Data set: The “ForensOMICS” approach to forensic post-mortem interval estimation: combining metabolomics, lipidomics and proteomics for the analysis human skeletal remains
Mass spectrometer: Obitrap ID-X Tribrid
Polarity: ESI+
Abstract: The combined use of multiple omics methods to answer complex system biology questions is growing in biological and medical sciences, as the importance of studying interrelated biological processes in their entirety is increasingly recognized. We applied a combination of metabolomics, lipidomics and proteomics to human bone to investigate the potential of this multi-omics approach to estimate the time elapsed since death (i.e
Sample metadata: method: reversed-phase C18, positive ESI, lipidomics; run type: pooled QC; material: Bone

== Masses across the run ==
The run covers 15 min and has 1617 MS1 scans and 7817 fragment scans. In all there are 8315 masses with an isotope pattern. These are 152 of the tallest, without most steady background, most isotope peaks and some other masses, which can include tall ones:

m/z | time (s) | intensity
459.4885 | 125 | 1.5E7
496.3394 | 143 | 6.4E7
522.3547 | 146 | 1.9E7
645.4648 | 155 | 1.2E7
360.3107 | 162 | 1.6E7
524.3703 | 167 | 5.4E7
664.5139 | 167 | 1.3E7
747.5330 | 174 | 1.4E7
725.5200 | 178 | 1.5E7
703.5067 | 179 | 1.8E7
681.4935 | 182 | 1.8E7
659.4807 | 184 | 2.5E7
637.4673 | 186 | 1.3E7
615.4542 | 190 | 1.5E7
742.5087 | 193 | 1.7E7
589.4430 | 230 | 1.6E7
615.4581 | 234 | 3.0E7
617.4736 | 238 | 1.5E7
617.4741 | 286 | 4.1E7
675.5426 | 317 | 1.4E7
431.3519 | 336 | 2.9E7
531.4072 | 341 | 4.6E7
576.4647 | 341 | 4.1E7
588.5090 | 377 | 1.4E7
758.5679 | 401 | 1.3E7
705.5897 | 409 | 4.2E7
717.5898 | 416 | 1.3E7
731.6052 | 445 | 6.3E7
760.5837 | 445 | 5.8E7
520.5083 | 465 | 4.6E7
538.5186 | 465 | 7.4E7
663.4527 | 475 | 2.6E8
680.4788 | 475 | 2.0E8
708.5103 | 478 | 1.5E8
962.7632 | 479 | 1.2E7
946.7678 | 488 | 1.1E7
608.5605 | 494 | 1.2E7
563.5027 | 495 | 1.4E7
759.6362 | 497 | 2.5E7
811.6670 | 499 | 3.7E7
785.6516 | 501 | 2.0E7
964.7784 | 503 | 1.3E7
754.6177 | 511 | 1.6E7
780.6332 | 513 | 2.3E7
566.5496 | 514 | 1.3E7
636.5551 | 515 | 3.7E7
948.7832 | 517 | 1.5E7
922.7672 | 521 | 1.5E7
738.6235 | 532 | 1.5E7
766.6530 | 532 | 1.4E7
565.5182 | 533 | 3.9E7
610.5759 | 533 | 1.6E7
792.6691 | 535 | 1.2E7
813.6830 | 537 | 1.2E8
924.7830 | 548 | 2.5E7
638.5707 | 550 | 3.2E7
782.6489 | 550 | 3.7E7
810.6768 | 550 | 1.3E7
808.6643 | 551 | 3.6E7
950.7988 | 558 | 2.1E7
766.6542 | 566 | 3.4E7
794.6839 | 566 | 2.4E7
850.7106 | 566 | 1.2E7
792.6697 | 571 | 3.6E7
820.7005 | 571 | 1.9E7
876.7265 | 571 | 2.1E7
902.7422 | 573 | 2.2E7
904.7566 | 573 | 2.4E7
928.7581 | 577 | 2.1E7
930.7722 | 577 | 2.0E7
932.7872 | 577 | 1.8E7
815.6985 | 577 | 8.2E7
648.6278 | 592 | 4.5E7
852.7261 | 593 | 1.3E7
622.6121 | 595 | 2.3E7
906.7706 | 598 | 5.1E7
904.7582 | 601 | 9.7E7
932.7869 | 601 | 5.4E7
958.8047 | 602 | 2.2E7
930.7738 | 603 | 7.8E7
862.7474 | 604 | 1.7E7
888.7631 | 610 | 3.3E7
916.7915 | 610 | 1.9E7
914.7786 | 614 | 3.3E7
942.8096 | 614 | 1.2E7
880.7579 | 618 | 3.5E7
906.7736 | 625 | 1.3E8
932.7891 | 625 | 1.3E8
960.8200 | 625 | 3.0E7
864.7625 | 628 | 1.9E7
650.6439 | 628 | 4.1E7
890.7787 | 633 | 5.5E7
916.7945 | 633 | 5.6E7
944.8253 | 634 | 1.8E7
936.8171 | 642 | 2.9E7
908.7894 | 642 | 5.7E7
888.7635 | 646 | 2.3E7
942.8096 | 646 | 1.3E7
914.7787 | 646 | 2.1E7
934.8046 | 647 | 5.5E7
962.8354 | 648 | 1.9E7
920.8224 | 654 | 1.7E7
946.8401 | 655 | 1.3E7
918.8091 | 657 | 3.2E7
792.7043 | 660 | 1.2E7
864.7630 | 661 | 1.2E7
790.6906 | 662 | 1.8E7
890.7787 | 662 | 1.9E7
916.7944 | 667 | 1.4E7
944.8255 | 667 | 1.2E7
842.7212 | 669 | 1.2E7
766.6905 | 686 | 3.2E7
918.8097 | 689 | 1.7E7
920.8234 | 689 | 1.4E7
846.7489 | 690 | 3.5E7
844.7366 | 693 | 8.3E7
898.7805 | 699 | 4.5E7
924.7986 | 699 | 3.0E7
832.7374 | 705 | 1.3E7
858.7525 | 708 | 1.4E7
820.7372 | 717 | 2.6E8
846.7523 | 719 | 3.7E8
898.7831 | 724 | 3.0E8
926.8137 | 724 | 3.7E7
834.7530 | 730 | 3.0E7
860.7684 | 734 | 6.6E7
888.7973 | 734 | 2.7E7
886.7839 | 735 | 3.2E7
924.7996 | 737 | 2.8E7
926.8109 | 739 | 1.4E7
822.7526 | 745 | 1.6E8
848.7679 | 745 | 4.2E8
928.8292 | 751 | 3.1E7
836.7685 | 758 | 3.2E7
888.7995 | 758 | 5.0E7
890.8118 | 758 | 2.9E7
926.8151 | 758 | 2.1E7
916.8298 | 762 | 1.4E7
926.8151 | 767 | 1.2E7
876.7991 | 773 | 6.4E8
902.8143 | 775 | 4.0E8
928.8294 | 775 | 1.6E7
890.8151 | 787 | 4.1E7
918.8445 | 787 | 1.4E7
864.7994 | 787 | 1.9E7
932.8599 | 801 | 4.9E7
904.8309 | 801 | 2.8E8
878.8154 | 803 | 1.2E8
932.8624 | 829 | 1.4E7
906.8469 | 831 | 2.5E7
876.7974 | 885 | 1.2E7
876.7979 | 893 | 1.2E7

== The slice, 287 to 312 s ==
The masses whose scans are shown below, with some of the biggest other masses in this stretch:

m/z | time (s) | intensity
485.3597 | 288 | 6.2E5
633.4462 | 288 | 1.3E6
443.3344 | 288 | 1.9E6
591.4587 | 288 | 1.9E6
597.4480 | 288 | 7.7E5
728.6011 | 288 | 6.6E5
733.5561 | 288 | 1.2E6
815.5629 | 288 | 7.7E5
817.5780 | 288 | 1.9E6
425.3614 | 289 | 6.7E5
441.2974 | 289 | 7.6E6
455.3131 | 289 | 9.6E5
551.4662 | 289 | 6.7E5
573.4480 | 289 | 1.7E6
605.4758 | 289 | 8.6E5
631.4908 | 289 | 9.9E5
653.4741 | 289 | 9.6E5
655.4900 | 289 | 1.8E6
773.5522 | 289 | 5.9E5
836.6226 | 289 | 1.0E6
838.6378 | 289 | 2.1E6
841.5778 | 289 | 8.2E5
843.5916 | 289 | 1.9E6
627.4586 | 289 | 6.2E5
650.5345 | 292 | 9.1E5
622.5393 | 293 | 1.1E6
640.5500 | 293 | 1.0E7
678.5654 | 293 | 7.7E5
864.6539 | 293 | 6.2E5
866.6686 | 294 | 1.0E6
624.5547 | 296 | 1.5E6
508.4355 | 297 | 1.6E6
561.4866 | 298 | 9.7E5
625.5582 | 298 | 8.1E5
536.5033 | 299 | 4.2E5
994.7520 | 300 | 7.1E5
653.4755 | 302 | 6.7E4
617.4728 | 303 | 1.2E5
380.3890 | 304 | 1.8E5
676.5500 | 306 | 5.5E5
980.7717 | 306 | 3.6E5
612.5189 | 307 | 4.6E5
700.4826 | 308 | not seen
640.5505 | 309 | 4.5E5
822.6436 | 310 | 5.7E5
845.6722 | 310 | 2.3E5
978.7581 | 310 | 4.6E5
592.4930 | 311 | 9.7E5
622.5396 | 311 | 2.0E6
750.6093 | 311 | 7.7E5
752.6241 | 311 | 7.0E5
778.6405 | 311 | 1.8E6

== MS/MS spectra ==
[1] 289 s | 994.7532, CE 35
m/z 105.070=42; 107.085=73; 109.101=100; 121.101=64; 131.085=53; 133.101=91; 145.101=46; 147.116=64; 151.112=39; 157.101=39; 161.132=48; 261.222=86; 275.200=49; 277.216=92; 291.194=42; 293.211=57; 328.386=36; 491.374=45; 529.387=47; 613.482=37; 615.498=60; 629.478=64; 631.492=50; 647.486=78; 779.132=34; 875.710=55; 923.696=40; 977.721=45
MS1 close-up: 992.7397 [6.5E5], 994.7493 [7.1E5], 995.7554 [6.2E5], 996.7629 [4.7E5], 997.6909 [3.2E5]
By mass alone: 161.132 C12H17+, 157.101 C12H13+, 151.112 C10H15O+, 147.116 C11H15+, 145.101 C11H13+, 133.101 C10H13+, 131.085 C10H11+, 121.101 C9H13+, 109.101 C8H13+, 107.085 C8H11+, 105.070 C8H9+.

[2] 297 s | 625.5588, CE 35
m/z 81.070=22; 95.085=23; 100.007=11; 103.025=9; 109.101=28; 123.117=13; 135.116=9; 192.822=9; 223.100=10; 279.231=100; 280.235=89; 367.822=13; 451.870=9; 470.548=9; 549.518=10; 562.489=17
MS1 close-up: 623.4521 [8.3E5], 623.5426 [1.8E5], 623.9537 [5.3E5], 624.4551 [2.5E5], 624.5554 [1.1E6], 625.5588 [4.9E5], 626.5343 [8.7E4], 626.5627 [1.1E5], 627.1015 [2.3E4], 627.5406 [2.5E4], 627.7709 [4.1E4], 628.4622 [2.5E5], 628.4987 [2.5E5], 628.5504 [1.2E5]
By mass alone: 135.116 C10H15+, 123.117 C9H15+, 109.101 C8H13+, 95.085 C7H11+, 81.070 C6H9+.

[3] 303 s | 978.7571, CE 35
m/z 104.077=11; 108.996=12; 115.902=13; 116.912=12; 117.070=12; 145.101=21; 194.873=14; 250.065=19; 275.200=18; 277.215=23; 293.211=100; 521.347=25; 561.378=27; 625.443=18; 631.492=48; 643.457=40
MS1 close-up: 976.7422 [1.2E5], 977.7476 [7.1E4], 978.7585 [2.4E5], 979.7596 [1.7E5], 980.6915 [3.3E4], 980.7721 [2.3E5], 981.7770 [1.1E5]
By mass alone: 145.101 C11H13+, 117.070 C9H9+.

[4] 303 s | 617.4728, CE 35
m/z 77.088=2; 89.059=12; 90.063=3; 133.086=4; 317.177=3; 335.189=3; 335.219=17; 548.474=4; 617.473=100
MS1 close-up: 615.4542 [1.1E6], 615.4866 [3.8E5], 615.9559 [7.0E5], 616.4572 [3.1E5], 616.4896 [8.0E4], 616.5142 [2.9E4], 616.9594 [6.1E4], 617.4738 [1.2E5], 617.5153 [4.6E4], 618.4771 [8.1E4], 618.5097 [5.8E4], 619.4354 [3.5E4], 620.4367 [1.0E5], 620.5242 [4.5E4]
C36H66NaO6+; most likely C36H66O6 as [M+Na]+. No structure assigned. Another ion of the same compound would help confirm this. Confidence 0.82.
Assigned peaks: 617.473 C36H66NaO6+ precursor; 335.219 C18H32NaO4+

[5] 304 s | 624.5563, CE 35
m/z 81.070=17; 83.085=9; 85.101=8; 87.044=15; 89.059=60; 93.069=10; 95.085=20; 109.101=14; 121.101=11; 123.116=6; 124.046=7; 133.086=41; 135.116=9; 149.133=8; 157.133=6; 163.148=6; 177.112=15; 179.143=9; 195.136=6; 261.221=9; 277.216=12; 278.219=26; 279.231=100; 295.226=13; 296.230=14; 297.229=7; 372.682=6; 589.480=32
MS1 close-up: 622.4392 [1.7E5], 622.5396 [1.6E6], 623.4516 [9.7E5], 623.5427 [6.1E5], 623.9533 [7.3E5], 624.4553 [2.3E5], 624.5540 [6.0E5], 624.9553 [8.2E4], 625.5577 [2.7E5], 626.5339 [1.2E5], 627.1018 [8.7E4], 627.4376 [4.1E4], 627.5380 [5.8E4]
By mass alone: 163.148 C12H19+, 157.133 C8H17N2O+, 149.133 C11H17+, 135.116 C10H15+, 133.086 C6H13O3+, 123.116 C9H15+, 121.101 C9H13+, 109.101 C8H13+, 95.085 C7H11+, 93.069 C7H9+, 89.059 C4H9O2+, 87.044 C4H7O2+, 85.101 C6H13+, 83.085 C6H11+, 81.070 C6H9+. Often a marker: 133.086 (polyethylene glycol unit), 89.059 (polyethylene glycol unit); isomers are possible. The spectrum may be mixed.

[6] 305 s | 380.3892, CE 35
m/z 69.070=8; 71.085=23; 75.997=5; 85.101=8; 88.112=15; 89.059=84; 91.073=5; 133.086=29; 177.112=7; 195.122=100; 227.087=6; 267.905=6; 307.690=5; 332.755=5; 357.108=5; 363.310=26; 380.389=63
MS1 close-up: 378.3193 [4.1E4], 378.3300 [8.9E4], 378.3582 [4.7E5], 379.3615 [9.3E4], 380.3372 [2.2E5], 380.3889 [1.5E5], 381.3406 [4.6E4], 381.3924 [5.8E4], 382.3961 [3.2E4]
By mass alone: 133.086 C6H13O3+, 89.059 C4H9O2+, 88.112 C5H14N+, 85.101 C6H13+, 71.085 C5H11+, 69.070 C5H9+. Often a marker: 133.086 (polyethylene glycol unit), 89.059 (polyethylene glycol unit); isomers are possible. The spectrum may be mixed.

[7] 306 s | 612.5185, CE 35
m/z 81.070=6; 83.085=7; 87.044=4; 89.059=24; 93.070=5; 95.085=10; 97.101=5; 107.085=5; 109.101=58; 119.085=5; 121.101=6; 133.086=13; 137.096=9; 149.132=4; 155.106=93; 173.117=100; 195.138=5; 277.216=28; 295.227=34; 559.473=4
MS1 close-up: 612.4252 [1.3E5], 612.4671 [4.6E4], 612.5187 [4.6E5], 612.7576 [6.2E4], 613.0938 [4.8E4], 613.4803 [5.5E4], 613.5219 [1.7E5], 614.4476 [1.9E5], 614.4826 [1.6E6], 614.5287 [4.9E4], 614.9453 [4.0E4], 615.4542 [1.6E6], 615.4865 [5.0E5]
Tentative composition C36H70NO6+. Confidence 0.65.
Assigned peaks: 295.227 C18H31O3+; 277.216 C18H29O2+; 195.138 C12H19O2+; 173.117 C9H17O3+; 155.106 C9H15O2+; 149.132 C11H17+; 137.096 C9H13O+; 121.101 C9H13+; 119.085 C9H11+; 109.101 C8H13+; 107.085 C8H11+; 97.101 C7H13+; 95.085 C7H11+; 93.070 C7H9+; 87.044 C4H7O2+; 83.085 C6H11+; 81.070 C6H9+

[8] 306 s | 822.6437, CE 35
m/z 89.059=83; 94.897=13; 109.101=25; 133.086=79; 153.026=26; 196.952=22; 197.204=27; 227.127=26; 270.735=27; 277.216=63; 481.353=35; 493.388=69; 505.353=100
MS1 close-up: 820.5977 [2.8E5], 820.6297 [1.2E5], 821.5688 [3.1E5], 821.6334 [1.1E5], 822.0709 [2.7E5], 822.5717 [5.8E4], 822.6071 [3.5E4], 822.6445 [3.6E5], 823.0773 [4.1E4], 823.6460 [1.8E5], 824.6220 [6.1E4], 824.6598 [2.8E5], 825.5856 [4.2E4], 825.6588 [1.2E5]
By mass alone: 133.086 C6H13O3+, 109.101 C8H13+, 89.059 C4H9O2+. Often a marker: 133.086 (polyethylene glycol unit), 89.059 (polyethylene glycol unit); isomers are possible. The spectrum may be mixed.

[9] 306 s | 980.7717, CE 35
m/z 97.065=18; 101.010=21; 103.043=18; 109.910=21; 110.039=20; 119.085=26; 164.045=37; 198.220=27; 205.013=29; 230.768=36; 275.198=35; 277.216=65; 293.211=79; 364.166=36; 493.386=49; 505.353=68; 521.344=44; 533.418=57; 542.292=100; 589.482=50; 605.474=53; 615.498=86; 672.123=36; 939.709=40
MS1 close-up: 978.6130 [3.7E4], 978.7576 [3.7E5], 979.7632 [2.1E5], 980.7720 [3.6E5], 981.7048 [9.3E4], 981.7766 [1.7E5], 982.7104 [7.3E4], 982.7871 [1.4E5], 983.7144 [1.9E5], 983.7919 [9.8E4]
By mass alone: 119.085 C9H11+, 97.065 C6H9O+.

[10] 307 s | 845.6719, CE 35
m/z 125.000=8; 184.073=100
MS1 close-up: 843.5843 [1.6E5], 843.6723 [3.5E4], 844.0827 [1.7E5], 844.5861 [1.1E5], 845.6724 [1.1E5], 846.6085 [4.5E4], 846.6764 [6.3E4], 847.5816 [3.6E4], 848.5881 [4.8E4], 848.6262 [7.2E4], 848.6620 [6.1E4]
Tentative composition C47H94N2O8P+.
Assigned peaks: 184.073 C5H15NO4P+; 125.000 C2H6O4P+

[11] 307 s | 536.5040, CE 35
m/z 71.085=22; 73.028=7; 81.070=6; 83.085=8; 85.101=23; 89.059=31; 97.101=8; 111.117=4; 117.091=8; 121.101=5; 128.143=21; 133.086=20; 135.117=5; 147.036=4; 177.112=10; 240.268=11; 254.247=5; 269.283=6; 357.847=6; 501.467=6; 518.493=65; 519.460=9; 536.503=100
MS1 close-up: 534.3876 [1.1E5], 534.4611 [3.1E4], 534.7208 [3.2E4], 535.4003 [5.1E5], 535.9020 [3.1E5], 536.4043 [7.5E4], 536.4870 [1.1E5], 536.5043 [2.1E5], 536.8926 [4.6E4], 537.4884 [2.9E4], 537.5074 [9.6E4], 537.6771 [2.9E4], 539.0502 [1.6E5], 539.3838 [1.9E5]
Losses from the precursor: H2O to 518.493. By mass alone: 135.117 C10H15+, 133.086 C6H13O3+, 128.143 C8H18N+, 121.101 C9H13+, 117.091 C6H13O2+, 111.117 C8H15+, 97.101 C7H13+, 89.059 C4H9O2+, 85.101 C6H13+, 83.085 C6H11+, 81.070 C6H9+, 73.028 C3H5O2+, 71.085 C5H11+. Often a marker: 133.086 (polyethylene glycol unit), 89.059 (polyethylene glycol unit); isomers are possible. The spectrum may be mixed.

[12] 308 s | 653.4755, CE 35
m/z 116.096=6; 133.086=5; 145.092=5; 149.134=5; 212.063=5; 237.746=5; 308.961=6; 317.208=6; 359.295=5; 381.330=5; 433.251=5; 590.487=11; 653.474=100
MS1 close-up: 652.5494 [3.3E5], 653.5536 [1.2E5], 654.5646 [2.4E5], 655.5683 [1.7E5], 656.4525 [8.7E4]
Tentative composition C39H66NaO6+. Another ion of the same compound would help confirm this.

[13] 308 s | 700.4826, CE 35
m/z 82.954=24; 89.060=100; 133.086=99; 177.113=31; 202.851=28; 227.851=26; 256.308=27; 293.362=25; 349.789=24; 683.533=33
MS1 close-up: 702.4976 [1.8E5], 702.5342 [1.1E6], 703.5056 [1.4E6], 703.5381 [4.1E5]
Tentative composition C34H70NO13+.

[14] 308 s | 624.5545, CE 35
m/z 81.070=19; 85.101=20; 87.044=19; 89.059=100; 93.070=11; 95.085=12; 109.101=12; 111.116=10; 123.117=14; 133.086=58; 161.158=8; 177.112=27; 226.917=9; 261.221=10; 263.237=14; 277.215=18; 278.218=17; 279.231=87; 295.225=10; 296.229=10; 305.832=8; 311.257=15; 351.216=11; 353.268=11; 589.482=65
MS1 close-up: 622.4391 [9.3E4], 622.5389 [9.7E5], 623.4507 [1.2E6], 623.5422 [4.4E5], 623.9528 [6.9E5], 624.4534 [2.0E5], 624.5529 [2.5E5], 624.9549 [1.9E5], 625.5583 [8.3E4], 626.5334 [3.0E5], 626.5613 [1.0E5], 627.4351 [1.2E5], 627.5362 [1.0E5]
C38H74NO5+; most likely C38H70O5 as [M+NH4]+. No structure assigned. The call may need more than this one scan. Confidence 0.70. The spectrum may be mixed.
Assigned peaks: 353.268 C21H37O4+; 311.257 C19H35O3+; 295.225 C18H31O3+; 279.231 C18H31O2+; 277.215 C18H29O2+; 263.237 C18H31O+; 261.221 C18H29O+; 123.117 C9H15+; 111.116 C8H15+; 109.101 C8H13+; 95.085 C7H11+; 93.070 C7H9+; 87.044 C4H7O2+; 85.101 C6H13+; 81.070 C6H9+

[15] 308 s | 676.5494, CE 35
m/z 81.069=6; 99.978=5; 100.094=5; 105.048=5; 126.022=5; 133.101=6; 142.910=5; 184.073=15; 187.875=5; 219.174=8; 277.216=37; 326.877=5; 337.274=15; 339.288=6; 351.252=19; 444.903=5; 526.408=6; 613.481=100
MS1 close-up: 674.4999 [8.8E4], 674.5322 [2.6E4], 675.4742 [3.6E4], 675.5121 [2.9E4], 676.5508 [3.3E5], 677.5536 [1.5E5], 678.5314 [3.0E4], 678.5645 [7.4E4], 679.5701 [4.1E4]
Tentative composition C41H74NO6+.
Assigned peaks: 613.481 C39H65O5+; 526.408 C30H56NO6+; 351.252 C21H35O4+; 339.288 C21H39O3+; 337.274 C21H37O3+; 277.216 C18H29O2+; 219.174 C15H23O+; 133.101 C10H13+; 81.069 C6H9+

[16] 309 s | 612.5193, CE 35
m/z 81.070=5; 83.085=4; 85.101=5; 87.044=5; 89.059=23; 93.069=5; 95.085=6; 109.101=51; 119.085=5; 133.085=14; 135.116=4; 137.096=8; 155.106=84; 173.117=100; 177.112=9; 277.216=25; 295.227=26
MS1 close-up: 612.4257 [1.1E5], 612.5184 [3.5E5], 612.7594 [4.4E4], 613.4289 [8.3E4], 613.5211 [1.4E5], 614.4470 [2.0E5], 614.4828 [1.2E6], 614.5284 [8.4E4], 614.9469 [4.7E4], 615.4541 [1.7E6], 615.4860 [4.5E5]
C36H70NO6+; most likely C36H66O6 as [M+NH4]+. No structure assigned. A better scan would help confirm this. Confidence 0.82.
Assigned peaks: 295.227 C18H31O3+; 277.216 C18H29O2+; 173.117 C9H17O3+; 155.106 C9H15O2+; 137.096 C9H13O+; 135.116 C10H15+; 119.085 C9H11+; 109.101 C8H13+; 95.085 C7H11+; 93.069 C7H9+; 87.044 C4H7O2+; 85.101 C6H13+; 83.085 C6H11+; 81.070 C6H9+

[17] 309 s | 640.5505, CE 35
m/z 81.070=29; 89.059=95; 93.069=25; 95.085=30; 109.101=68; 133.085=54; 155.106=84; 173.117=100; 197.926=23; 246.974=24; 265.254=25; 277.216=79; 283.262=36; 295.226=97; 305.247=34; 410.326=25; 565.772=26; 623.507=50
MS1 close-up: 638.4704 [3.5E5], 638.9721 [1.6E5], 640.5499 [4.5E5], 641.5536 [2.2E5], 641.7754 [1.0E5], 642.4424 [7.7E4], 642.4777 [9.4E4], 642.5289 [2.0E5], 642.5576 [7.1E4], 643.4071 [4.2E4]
By mass alone: 173.117 C9H17O3+, 155.106 C9H15O2+, 133.085 C6H13O3+, 109.101 C8H13+, 95.085 C7H11+, 93.069 C7H9+, 89.059 C4H9O2+, 81.070 C6H9+. Often a marker: 133.085 (polyethylene glycol unit), 89.059 (polyethylene glycol unit); isomers are possible.

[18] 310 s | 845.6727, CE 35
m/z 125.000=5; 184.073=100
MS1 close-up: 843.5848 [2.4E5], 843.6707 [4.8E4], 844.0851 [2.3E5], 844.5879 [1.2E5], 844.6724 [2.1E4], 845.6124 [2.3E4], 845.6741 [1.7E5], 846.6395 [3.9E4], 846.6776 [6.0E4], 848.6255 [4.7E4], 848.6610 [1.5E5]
Tentative composition C47H94N2O8P+.
Assigned peaks: 184.073 C5H15NO4P+; 125.000 C2H6O4P+

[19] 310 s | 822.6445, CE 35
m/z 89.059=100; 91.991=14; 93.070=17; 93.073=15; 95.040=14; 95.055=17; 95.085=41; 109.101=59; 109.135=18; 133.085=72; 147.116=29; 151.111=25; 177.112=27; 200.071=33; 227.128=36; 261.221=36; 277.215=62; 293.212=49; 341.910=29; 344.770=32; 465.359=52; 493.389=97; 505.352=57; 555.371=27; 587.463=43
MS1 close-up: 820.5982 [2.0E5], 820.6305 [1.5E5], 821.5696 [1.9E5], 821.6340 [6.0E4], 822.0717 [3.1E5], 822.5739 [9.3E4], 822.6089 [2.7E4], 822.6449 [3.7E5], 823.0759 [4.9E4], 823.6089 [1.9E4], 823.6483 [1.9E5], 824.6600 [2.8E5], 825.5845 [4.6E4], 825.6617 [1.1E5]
By mass alone: 151.111 C10H15O+, 147.116 C11H15+, 133.085 C6H13O3+, 109.101 C8H13+, 95.085 C7H11+, 93.070 C7H9+, 89.059 C4H9O2+. Often a marker: 133.085 (polyethylene glycol unit), 89.059 (polyethylene glycol unit); isomers are possible. The spectrum may be mixed.

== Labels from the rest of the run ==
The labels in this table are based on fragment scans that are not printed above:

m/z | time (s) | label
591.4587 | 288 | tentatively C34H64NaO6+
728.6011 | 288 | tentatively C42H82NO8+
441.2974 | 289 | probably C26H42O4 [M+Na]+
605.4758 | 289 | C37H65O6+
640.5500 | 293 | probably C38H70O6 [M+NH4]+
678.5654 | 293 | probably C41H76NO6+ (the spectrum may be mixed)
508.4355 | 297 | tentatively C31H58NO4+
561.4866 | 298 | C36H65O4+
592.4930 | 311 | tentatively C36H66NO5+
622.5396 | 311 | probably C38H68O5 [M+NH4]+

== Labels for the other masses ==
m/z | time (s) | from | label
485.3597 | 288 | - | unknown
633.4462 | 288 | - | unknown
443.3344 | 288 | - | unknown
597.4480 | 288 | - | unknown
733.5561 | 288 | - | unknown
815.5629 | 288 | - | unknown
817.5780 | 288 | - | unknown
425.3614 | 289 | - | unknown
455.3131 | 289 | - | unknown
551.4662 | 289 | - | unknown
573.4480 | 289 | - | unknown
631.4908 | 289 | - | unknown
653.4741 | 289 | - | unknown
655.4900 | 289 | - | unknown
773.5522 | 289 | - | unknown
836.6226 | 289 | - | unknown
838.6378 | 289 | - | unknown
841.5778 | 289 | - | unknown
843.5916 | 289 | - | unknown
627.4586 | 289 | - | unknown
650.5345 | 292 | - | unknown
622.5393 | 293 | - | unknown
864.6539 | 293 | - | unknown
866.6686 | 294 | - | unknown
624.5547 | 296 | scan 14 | probably C38H70O5 [M+NH4]+ (the spectrum may be mixed)
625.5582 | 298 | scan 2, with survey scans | probably an isotope peak of 624.5547
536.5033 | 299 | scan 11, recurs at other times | unknown (perhaps background, or a peak's tail)
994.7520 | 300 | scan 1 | unknown
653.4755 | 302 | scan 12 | tentatively C39H66NaO6+
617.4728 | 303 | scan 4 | probably C36H66O6 [M+Na]+
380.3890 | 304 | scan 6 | unknown
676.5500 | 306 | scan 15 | tentatively C41H74NO6+
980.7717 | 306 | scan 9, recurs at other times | unknown (perhaps background, or a peak's tail)
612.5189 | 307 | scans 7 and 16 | probably C36H66O6 [M+NH4]+
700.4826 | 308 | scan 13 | tentatively C34H70NO13+ (not in the survey scan, so doubtful)
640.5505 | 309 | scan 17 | unknown
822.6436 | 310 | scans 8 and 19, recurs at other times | unknown (perhaps background, or a peak's tail)
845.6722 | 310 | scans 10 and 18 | tentatively C47H94N2O8P+
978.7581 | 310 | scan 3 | unknown
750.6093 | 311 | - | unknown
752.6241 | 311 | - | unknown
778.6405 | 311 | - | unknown